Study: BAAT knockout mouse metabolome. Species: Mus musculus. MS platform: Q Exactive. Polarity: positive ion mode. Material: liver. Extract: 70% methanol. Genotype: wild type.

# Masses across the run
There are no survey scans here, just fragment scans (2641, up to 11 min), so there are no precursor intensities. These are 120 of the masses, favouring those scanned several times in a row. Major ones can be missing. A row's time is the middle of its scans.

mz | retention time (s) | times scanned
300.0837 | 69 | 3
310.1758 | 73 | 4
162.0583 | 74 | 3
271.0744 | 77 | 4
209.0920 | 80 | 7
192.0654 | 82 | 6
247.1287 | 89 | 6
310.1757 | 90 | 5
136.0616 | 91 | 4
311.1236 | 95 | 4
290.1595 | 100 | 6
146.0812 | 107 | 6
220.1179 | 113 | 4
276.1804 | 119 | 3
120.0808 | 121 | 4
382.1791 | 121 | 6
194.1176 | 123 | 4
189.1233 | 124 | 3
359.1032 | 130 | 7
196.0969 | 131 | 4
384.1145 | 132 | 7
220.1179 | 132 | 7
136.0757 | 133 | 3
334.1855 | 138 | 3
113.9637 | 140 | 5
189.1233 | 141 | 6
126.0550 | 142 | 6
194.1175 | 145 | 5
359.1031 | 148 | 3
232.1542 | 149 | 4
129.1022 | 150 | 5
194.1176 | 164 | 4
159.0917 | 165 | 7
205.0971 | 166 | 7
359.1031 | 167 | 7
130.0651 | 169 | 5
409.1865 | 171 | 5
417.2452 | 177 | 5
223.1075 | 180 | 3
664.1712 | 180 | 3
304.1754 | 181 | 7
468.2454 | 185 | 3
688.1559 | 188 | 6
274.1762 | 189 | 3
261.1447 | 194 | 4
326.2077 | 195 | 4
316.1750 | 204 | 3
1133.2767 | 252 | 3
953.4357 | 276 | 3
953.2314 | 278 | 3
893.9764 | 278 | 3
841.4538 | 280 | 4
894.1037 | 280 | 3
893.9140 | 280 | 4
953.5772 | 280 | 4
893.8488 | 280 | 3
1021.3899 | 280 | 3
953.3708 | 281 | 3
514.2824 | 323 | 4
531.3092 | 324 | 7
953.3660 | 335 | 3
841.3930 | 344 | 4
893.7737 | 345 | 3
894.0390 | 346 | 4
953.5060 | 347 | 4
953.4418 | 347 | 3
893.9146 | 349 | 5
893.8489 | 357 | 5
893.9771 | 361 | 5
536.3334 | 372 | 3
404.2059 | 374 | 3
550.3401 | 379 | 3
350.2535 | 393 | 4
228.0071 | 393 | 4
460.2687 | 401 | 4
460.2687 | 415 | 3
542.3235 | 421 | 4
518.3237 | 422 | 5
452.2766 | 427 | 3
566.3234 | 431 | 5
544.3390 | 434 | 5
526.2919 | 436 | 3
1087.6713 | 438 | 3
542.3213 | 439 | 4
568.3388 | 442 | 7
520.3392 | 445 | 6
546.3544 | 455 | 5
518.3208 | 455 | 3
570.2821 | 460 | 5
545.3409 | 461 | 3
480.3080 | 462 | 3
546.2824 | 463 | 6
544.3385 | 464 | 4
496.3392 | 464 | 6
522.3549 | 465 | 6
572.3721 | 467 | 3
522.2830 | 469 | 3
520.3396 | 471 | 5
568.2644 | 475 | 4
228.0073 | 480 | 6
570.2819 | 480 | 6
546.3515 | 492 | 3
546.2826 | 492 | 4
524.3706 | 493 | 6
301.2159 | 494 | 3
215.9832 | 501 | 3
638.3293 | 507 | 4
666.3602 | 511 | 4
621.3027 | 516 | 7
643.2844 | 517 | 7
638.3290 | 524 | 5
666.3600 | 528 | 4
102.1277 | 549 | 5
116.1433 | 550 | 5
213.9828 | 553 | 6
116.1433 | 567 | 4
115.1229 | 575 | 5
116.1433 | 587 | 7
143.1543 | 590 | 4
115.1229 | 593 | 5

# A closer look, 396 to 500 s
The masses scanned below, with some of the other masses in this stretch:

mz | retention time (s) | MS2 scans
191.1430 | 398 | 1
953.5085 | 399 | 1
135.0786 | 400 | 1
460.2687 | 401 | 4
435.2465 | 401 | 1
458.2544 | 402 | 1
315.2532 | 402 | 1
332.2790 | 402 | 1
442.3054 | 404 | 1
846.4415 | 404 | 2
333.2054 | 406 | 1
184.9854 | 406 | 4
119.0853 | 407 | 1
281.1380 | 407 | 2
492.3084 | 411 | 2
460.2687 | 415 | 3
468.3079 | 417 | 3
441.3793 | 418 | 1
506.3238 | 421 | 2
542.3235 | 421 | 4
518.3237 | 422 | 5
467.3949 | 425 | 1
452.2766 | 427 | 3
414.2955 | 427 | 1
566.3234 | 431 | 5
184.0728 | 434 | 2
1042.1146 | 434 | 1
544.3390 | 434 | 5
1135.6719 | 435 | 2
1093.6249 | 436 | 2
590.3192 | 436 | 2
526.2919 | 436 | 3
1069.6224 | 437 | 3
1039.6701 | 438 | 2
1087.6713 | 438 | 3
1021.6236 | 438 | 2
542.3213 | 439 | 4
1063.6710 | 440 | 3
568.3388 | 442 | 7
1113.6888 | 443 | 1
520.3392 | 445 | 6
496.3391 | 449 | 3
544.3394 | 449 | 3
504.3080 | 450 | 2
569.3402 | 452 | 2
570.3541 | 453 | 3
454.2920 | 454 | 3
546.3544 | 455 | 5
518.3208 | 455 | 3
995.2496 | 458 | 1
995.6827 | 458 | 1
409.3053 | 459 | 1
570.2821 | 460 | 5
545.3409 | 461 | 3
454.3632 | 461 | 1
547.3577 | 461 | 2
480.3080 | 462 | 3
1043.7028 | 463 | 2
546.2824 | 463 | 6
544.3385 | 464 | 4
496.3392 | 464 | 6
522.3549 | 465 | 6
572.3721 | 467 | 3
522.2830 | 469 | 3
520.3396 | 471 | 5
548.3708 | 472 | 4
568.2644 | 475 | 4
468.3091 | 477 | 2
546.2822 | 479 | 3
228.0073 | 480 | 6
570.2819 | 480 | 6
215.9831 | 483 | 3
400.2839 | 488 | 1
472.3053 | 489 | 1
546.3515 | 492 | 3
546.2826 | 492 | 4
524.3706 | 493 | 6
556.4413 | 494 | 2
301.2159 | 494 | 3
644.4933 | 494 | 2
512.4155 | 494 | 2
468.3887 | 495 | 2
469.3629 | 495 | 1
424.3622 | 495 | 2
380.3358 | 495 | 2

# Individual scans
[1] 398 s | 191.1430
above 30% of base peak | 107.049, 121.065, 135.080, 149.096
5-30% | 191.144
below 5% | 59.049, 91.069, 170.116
Composition C13H19O+; not identified further. Estimated probability 1.00.
Assigned peaks: 59.049 C3H7O+ loss of C10H12 | 107.049 C7H7O+ loss of C6H12 | 121.065 C8H9O+ loss of C5H10 | 135.080 C9H11O+ loss of C4H8 | 149.096 C10H13O+ loss of C3H6 | 191.144 precursor

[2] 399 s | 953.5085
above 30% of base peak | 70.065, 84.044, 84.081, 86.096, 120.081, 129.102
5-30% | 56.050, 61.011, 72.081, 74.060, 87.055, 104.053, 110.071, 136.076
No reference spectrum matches. No confident formula. Low-mass fragments fit 136.076 C8H10NO+, 129.102 C6H13N2O+, 120.081 C8H10N+, 87.055 C3H7N2O+, 86.096 C5H12N+, 84.081 C5H10N+, 84.044 C4H6NO+, 74.060 C3H8NO+, 72.081 C4H10N+, 70.065 C4H8N+, 56.050 C3H6N+. Possible markers: 136.076 (tyrosine immonium), 120.081 (phenylalanine immonium), 86.096 (leucine or isoleucine immonium).

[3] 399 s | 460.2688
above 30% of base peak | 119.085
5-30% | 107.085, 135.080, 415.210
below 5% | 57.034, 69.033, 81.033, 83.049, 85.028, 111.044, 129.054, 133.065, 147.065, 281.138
Tentative composition C26H38NO6+. This scan alone may not settle the call. Estimated probability 0.70.
Assigned peaks: 69.033 C4H5O+ | 107.085 C8H11+ | 119.085 C9H11+ | 135.080 C9H11O+ | 415.210 C24H31O6+ loss of C2H7N

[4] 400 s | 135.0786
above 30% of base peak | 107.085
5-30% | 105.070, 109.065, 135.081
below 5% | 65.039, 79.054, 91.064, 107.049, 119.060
Likely formula C9H10O ([M+H]+, ion C9H11O+). Estimated probability 0.87.
Assigned peaks: 79.054 C6H7+ loss of C3H4O | 105.070 C8H9+ loss of CH2O | 107.085 C8H11+ loss of CO | 109.065 C7H9O+ loss of C2H2 | 135.081 precursor
Possible structures for C9H10O [M+H]+ (probability): Cinnamic alcohol, OCC=Cc1ccccc1: 28% | 2,4-Dimethylbenzaldehyde, Cc1ccc(C=O)c(C)c1: 11% | 2-but-1-en-3-yn-2-ylpent-2-enal, C#CC(=C)C(C=O)=CCC: 3% | other: 58%

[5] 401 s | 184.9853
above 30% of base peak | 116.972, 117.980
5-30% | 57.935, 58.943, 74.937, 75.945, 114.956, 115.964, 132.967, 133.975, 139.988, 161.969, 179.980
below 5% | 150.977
Reads as inorganic or metal-containing ion. Estimated probability 0.80.

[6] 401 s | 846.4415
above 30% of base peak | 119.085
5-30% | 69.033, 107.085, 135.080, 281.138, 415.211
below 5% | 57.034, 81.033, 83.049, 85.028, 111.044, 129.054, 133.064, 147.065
Tentative composition C48H64NO12+. Another ion of the same compound would help confirm this. Estimated probability 0.63.
Assigned peaks: 69.033 C4H5O+ | 107.085 C8H11+ | 119.085 C9H11+ | 135.080 C9H11O+ | 281.138 C15H21O5+ | 415.211 C24H31O6+

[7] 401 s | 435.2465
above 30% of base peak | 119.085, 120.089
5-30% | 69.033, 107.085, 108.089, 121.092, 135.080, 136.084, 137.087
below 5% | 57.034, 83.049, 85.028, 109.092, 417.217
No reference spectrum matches. Tentative formulas, best first: C23H35N2O6+ 0.09. Low-mass fragments fit 135.080 C9H11O+, 119.085 C9H11+, 107.085 C8H11+, 69.033 C4H5O+.

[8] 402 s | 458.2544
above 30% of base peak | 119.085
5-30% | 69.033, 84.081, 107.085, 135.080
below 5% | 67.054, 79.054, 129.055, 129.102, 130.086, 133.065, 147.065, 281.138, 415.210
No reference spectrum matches. Tentative formulas, best first: C26H36NO6+ 0.40. Low-mass fragments fit 135.080 C9H11O+, 119.085 C9H11+, 107.085 C8H11+, 84.081 C5H10N+, 69.033 C4H5O+. Possible markers: 84.081 (lysine or pipecolate immonium).

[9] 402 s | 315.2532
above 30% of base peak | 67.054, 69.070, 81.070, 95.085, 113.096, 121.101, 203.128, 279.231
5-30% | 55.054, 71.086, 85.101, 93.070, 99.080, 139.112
Likely formula C18H34O4 ([M+H]+, ion C18H35O4+). Estimated probability 0.91. Likely class: Fatty Acyls.
Assigned peaks: 55.054 C4H7+ | 67.054 C5H7+ | 69.070 C5H9+ | 71.086 C5H11+ | 81.070 C6H9+ | 85.101 C6H13+ | 93.070 C7H9+ | 95.085 C7H11+ | 99.080 C6H11O+ | 113.096 C7H13O+ | 121.101 C9H13+ | 139.112 C9H15O+ loss of C9H20O3 | 203.128 C10H19O4+ loss of C8H16 | 279.231 C18H31O2+ loss of 2 H2O

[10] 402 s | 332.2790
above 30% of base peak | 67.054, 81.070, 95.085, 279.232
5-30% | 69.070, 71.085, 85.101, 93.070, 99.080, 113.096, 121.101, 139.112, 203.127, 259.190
Appears at about the same time as scan 9, and together they fit one molecule, C18H34O4, as [M+H]+ there and [M+NH4]+ here. So this ion is probably C18H38NO4+.
Assigned peaks: 67.054 C5H7+ | 69.070 C5H9+ | 71.085 C5H11+ | 81.070 C6H9+ | 85.101 C6H13+ | 93.070 C7H9+ | 95.085 C7H11+ | 99.080 C6H11O+ | 113.096 C7H13O+ | 121.101 C9H13+ | 139.112 C9H15O+ | 203.127 C10H19O4+ loss of C8H19N | 259.190 C14H27O4+ loss of C4H11N | 279.232 C18H31O2+ loss of 2 H2O + NH3

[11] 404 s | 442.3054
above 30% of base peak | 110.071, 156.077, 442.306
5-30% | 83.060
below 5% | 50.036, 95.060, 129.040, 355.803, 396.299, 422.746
Tentatively the lipid FA 20:4 amide of histidine (C26H39N3O3, [M+H]+). Estimated probability 0.58.
Assigned peaks: 83.060 C4H7N2+ | 95.060 C5H7N2+ | 110.071 C5H8N3+ | 156.077 C6H10N3O2+ | 396.299 C25H38N3O+ loss of CH2O2 | 442.306 precursor

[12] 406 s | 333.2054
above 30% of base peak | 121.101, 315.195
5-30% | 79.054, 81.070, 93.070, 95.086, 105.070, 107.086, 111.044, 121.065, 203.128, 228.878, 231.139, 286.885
Composition C20H29O4+; not identified further. Estimated probability 0.99.
Assigned peaks: 79.054 C6H7+ | 81.070 C6H9+ | 93.070 C7H9+ | 95.086 C7H11+ | 105.070 C8H9+ | 107.086 C8H11+ | 111.044 C6H7O2+ | 121.065 C8H9O+ | 121.101 C9H13+ | 203.128 C10H19O4+ loss of C10H10 | 315.195 C20H27O3+ loss of H2O

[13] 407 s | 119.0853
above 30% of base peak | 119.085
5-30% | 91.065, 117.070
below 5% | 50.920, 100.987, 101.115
Composition C9H11+; not identified further. May be an in-source fragment.

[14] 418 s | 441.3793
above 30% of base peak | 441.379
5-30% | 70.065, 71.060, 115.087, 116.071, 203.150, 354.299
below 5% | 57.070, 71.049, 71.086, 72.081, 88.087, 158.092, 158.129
Level 3: related to the [M+H]+ ion of C16:0 N-Acyl Arginine, CCCCCCCCCCCCCCCC(=O)NC(CCCN=C(N)N)C(=O)O, with +C2H4 (+28.0313 Da). So [M+H]+ of C24H48N4O3. Treat the relationship as a lead only.
Assigned peaks: 57.070 C4H9+ | 70.065 C4H8N+ | 71.049 C4H7O+ | 71.086 C5H11+ | 72.081 C4H10N+ | 88.087 C3H10N3+ | 115.087 C5H11N2O+ | 116.071 C5H10NO2+ | 158.092 C6H12N3O2+ | 158.129 C7H16N3O+ | 203.150 C8H19N4O2+ | 354.299 C21H40NO3+ loss of C3H9N3 | 441.379 precursor

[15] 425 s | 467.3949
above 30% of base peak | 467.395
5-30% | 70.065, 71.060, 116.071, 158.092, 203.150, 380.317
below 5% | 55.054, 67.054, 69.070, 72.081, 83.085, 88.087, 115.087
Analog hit: His-C18:0 | CCCCCCCCCCCCCCCCCC(=O)NC(Cc1ncc[nH]1)C(=O)O | [M+NH4]+ | delta +28.0313 | +C2H4. Likely C26H47N3O3, observed as [M+NH4]+. Most simply C2H4 more (chain two carbons longer, or two methyls), position undetermined. The link is tentative.
Assigned peaks: 55.054 C4H7+ | 67.054 C5H7+ | 69.070 C5H9+ | 70.065 C4H8N+ | 72.081 C4H10N+ | 83.085 C6H11+ | 88.087 C3H10N3+ | 115.087 C5H11N2O+ | 116.071 C5H10NO2+ | 158.092 C6H12N3O2+ | 203.150 C8H19N4O2+ | 380.317 C23H42NO3+ loss of C3H9N3 | 467.395 precursor

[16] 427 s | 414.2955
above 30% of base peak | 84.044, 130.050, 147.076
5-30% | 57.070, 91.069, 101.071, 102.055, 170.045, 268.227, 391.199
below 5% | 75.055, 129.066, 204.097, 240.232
Likely formula C21H39N3O5 ([M+H]+, ion C21H40N3O5+). Estimated probability 0.95.
Assigned peaks: 57.070 C4H9+ | 75.055 C2H7N2O+ | 84.044 C4H6NO+ | 101.071 C4H9N2O+ | 102.055 C4H8NO2+ | 130.050 C5H8NO3+ | 147.076 C5H11N2O3+ | 170.045 C7H8NO4+ | 204.097 C7H14N3O4+ | 240.232 C15H30NO+ loss of C6H10N2O4 | 268.227 C16H30NO2+ loss of C5H10N2O3
Possible structures for C21H39N3O5 [M+H]+ (probability): CCCCCCCCCCCCCC(=O)NC(CCC(N)=O)C(=O)NCC(=O)O (in silico): 9% | CCCCCCCCCCCCCC(=O)NCC(=O)NC(CCC(N)=O)C(=O)O (in silico): 8% | other: 83%

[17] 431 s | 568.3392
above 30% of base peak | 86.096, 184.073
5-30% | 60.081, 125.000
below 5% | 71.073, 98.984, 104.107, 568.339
Level 3: LPC 22:6 | C30H50NO7P | [M+H]+. Double-bond position and branching are not determined.
Assigned peaks: 60.081 C3H10N+ | 86.096 C5H12N+ | 125.000 C2H6O4P+ | 184.073 C5H15NO4P+ | 568.339 precursor

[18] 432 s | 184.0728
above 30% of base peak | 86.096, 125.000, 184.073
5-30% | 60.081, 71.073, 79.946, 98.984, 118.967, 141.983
Composition C5H15NO4P+; not identified further. May be an in-source fragment. Estimated probability 1.00.
Assigned peaks: 60.081 C3H10N+ loss of C2H5O4P | 86.096 C5H12N+ loss of H3PO4 | 98.984 H4O4P+ loss of C5H11N | 125.000 C2H6O4P+ loss of C3H9N | 184.073 precursor

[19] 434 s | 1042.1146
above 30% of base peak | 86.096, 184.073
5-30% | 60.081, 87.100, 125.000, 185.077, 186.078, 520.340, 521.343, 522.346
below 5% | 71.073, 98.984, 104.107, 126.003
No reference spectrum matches. No confident formula. Low-mass fragments fit 86.096 C5H12N+, 60.081 C3H10N+.

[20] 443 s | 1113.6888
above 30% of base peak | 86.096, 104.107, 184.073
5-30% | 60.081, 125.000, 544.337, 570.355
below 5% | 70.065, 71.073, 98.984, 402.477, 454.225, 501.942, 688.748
Tentatively the lipid LPC 20:3 or its isomer PC O-20:3 (C28H52NO7P, [2M+Na]+). Another ion of the same compound would help confirm this. Estimated probability 0.69.
Assigned peaks: 60.081 C3H10N+ | 86.096 C5H12N+ | 104.107 C5H14NO+

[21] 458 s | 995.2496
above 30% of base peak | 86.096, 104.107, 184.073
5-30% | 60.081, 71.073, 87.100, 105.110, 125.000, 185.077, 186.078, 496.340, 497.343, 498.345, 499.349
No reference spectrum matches. No confident formula. Low-mass fragments fit 104.107 C5H14NO+, 86.096 C5H12N+, 60.081 C3H10N+. Possible markers: 104.107 (choline).

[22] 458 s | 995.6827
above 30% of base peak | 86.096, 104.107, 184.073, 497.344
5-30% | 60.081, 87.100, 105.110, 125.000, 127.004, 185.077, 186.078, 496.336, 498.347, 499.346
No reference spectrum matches. No confident formula. Low-mass fragments fit 104.107 C5H14NO+, 86.096 C5H12N+, 60.081 C3H10N+. Possible markers: 104.107 (choline).

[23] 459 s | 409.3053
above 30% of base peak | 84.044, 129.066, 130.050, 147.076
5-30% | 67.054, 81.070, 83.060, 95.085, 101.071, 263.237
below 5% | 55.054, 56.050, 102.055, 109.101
Composition C23H41N2O4+; not identified further. Estimated probability 1.00. Likely class: Carboxylic acids and derivatives.
Assigned peaks: 67.054 C5H7+ | 81.070 C6H9+ | 83.060 C4H7N2+ | 84.044 C4H6NO+ | 95.085 C7H11+ | 101.071 C4H9N2O+ | 129.066 C5H9N2O2+ | 130.050 C5H8NO3+ | 147.076 C5H11N2O3+ | 263.237 C18H31O+ loss of C5H10N2O3

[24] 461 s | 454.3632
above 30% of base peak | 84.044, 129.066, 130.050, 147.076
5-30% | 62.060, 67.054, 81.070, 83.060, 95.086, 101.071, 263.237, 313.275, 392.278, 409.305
Likely formula C25H44N2O4 ([M+NH4]+, ion C25H48N3O4+). Estimated probability 0.90.
Assigned peaks: 62.060 C2H8NO+ | 67.054 C5H7+ | 81.070 C6H9+ | 83.060 C4H7N2+ | 84.044 C4H6NO+ | 95.086 C7H11+ | 101.071 C4H9N2O+ | 129.066 C5H9N2O2+ | 130.050 C5H8NO3+ | 147.076 C5H11N2O3+ | 263.237 C18H31O+ loss of C7H17N3O3 | 313.275 C19H37O3+ loss of C6H11N3O | 409.305 C23H41N2O4+ loss of C2H7N

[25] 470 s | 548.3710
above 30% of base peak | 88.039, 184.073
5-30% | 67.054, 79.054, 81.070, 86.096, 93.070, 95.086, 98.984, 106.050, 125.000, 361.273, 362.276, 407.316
Lipid: LPC 20:2 (C28H54NO7P, [M+H]+). The chain is known only by its carbons and double bonds.
Assigned peaks: 67.054 C5H7+ | 79.054 C6H7+ | 81.070 C6H9+ | 86.096 C5H12N+ | 88.039 C3H6NO2+ | 93.070 C7H9+ | 95.086 C7H11+ | 98.984 H4O4P+ | 106.050 C3H8NO3+ | 125.000 C2H6O4P+ | 184.073 C5H15NO4P+ | 407.316 C25H43O4+

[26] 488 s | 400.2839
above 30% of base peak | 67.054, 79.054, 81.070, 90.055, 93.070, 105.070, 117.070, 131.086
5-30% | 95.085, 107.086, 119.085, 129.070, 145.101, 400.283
Composition C25H38NO3+; not identified further. Estimated probability 1.00. Likely class: Carboxylic acids and derivatives.
Assigned peaks: 67.054 C5H7+ | 79.054 C6H7+ | 81.070 C6H9+ | 90.055 C3H8NO2+ | 93.070 C7H9+ | 95.085 C7H11+ | 105.070 C8H9+ | 107.086 C8H11+ | 117.070 C9H9+ | 119.085 C9H11+ | 129.070 C10H9+ | 131.086 C10H11+ | 145.101 C11H13+ | 400.283 precursor

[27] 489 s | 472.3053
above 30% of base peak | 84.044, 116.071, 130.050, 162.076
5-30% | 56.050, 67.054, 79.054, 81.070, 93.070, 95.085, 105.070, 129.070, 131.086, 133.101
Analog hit: FA 22:6 amide of glutamic acid | [M+H]+ | delta +14.0157 | +CH2. So [M+H]+ of C28H41NO5. Reads as one more CH2 (methylated form or homolog). The scaffold is a hypothesis.
Assigned peaks: 56.050 C3H6N+ | 67.054 C5H7+ | 79.054 C6H7+ | 81.070 C6H9+ | 84.044 C4H6NO+ | 93.070 C7H9+ | 95.085 C7H11+ | 105.070 C8H9+ | 116.071 C5H10NO2+ | 129.070 C10H9+ | 130.050 C5H8NO3+ | 131.086 C10H11+ | 133.101 C10H13+ | 162.076 C6H12NO4+

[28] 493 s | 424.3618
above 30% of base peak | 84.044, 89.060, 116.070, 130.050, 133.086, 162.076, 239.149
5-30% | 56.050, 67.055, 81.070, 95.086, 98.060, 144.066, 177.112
Composition C22H50NO6+; not identified further. Estimated probability 0.98. Likely class: Organooxygen compounds.
Assigned peaks: 67.055 C5H7+ | 81.070 C6H9+ | 95.086 C7H11+ | 162.076 C6H12NO4+ | 239.149 C10H23O6+ loss of C12H27N

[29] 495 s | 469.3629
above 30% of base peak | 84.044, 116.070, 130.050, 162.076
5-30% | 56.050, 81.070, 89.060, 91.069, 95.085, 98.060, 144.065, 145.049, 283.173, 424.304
Tentative composition C26H49N2O5+. Estimated probability 0.79.
Assigned peaks: 56.050 C3H6N+ | 81.070 C6H9+ | 84.044 C4H6NO+ | 95.085 C7H11+ | 98.060 C5H8NO+ | 116.070 C5H10NO2+ | 130.050 C5H8NO3+ | 144.065 C6H10NO3+ | 145.049 C6H9O4+ | 162.076 C6H12NO4+ | 424.304 C24H42NO5+ loss of C2H7N

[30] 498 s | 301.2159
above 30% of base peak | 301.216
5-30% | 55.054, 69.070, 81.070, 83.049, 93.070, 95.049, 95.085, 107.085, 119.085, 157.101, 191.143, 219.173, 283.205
Composition C20H29O2+; not identified further. Estimated probability 0.99.
Assigned peaks: 55.054 C4H7+ | 69.070 C5H9+ | 81.070 C6H9+ | 83.049 C5H7O+ | 93.070 C7H9+ | 95.049 C6H7O+ | 95.085 C7H11+ | 107.085 C8H11+ loss of C12H18O2 | 119.085 C9H11+ loss of C11H18O2 | 157.101 C12H13+ loss of C8H16O2 | 191.143 C13H19O+ loss of C7H10O | 219.173 C15H23O+ loss of C5H6O | 283.205 C20H27O+ loss of H2O | 301.216 precursor

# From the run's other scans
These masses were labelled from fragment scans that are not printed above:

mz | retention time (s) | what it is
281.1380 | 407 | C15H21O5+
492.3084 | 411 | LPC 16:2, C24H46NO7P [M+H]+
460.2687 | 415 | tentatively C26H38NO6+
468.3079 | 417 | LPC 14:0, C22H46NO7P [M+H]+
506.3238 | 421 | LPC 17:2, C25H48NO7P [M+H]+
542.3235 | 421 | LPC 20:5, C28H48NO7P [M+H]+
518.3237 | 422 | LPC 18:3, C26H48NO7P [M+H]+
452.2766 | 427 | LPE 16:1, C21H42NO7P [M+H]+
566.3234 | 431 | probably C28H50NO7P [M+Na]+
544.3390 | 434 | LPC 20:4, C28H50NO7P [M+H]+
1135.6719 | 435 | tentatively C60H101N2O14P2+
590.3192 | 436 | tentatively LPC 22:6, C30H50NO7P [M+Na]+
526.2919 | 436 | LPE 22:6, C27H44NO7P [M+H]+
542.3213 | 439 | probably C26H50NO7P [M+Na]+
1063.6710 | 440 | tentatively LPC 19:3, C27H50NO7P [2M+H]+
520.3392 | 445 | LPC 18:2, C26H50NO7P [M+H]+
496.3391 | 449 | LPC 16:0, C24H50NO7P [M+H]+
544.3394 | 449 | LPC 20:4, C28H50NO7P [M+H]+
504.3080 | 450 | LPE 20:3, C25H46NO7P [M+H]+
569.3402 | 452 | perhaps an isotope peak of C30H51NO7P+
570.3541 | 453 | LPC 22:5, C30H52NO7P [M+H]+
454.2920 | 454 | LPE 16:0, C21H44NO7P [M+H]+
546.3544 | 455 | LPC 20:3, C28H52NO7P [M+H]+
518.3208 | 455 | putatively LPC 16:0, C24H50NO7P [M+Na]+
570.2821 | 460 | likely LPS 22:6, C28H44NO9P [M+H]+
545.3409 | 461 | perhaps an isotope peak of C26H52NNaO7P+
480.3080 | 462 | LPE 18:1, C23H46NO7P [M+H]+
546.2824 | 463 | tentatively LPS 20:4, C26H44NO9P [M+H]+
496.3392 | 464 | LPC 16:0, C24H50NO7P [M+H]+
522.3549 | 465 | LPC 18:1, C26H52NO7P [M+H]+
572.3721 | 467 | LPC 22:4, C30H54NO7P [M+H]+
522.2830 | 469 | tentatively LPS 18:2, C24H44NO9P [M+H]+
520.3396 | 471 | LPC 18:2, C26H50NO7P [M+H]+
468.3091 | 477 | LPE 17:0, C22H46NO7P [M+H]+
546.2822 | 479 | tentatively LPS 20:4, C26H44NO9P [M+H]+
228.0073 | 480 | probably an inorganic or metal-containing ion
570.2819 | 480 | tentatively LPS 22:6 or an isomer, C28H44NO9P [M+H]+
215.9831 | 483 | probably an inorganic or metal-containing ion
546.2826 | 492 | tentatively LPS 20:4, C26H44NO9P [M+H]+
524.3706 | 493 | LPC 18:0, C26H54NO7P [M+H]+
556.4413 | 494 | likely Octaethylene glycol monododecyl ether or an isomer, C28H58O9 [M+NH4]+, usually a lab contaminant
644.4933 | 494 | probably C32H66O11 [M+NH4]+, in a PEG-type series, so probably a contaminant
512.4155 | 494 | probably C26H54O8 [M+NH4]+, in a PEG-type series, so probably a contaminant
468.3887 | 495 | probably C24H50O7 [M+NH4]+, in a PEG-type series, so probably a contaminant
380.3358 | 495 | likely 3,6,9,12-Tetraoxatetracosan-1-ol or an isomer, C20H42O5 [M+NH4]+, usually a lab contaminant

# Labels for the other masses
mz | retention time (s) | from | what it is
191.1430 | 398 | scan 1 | C13H19O+
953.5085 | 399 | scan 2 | no label
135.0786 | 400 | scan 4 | probably C9H10O [M+H]+
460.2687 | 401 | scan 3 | tentatively C26H38NO6+
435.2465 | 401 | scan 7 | no label
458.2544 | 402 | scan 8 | no label
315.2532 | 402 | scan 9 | probably C18H34O4 [M+H]+
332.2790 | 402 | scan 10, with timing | probably [M+NH4]+ of the molecule that gives 315.2532 (C18H34O4)
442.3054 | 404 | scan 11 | tentatively FA 20:4 amide of histidine, C26H39N3O3 [M+H]+
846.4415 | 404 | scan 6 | tentatively C48H64NO12+
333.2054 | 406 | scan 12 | C20H29O4+
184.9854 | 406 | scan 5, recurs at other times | probably an inorganic or metal-containing ion (perhaps background, or a peak's tail)
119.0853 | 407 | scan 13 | probably C9H11+
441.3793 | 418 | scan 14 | probably C24H48N4O3 [M+H]+
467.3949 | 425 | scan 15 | probably C26H47N3O3 [M+NH4]+
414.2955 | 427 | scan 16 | probably C21H39N3O5 [M+H]+
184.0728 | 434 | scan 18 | C5H15NO4P+
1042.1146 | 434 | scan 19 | no label
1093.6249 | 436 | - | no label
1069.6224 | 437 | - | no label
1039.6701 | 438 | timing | probably [2M+H]+ of the molecule that gives 542.3213 (C26H50NO7P)
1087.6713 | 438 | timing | probably [2M+H]+ of the molecule that gives 544.3390 (LPC 20:4)
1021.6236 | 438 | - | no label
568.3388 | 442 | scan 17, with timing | LPC 22:6, C30H50NO7P [M+H]+, though it may just be [M+Na]+ of the molecule that gives 1113.6888 (tentatively LPC 20:3 or its isomer PC O-20:3)
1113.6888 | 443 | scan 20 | tentatively LPC 20:3 or its isomer PC O-20:3, C28H52NO7P [2M+Na]+
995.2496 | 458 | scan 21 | no label
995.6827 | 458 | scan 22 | no label
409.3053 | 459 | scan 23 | C23H41N2O4+
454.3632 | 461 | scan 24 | probably C25H44N2O4 [M+NH4]+
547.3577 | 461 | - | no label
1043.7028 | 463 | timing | probably [2M+H]+ of the molecule that gives 522.3549 (LPC 18:1)
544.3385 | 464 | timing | probably [M+Na]+ of the molecule that gives 522.3549 (LPC 18:1)
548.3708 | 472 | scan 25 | LPC 20:2, C28H54NO7P [M+H]+
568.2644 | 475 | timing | probably [M+Na]+ of the molecule that gives 546.2822 (tentatively LPS 20:4)
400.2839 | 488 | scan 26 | C25H38NO3+
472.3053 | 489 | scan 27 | probably C28H41NO5 [M+H]+
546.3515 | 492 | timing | probably [M+Na]+ of the molecule that gives 524.3706 (LPC 18:0)
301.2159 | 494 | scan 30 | C20H29O2+
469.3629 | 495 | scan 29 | tentatively C26H49N2O5+
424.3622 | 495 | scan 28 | C22H50NO6+, in a PEG-type series, so probably a contaminant

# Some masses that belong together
- At 402 s, 2 masses probably come from one molecule, C18H34O4: 315.2532 [M+H]+ and 332.2790 [M+NH4]+.
- At 434 s, 2 masses probably come from one molecule, LPC 20:4 (C28H50NO7P): 544.3390 [M+H]+ and 1087.6713 [2M+H]+.
- At 439 s, 2 masses probably come from one molecule, C26H50NO7P: 542.3213 [M+Na]+ and 1039.6701 [2M+H]+.
- At 465 s, 3 masses probably come from one molecule, LPC 18:1 (C26H52NO7P): 522.3549 [M+H]+, 544.3385 [M+Na]+ and 1043.7028 [2M+H]+.
- At 479 s, 2 masses probably come from one molecule, tentatively LPS 20:4 (C26H44NO9P): 546.2822 [M+H]+ and 568.2644 [M+Na]+.
- At 493 s, 2 masses probably come from one molecule, LPC 18:0 (C26H54NO7P): 524.3706 [M+H]+ and 546.3515 [M+Na]+.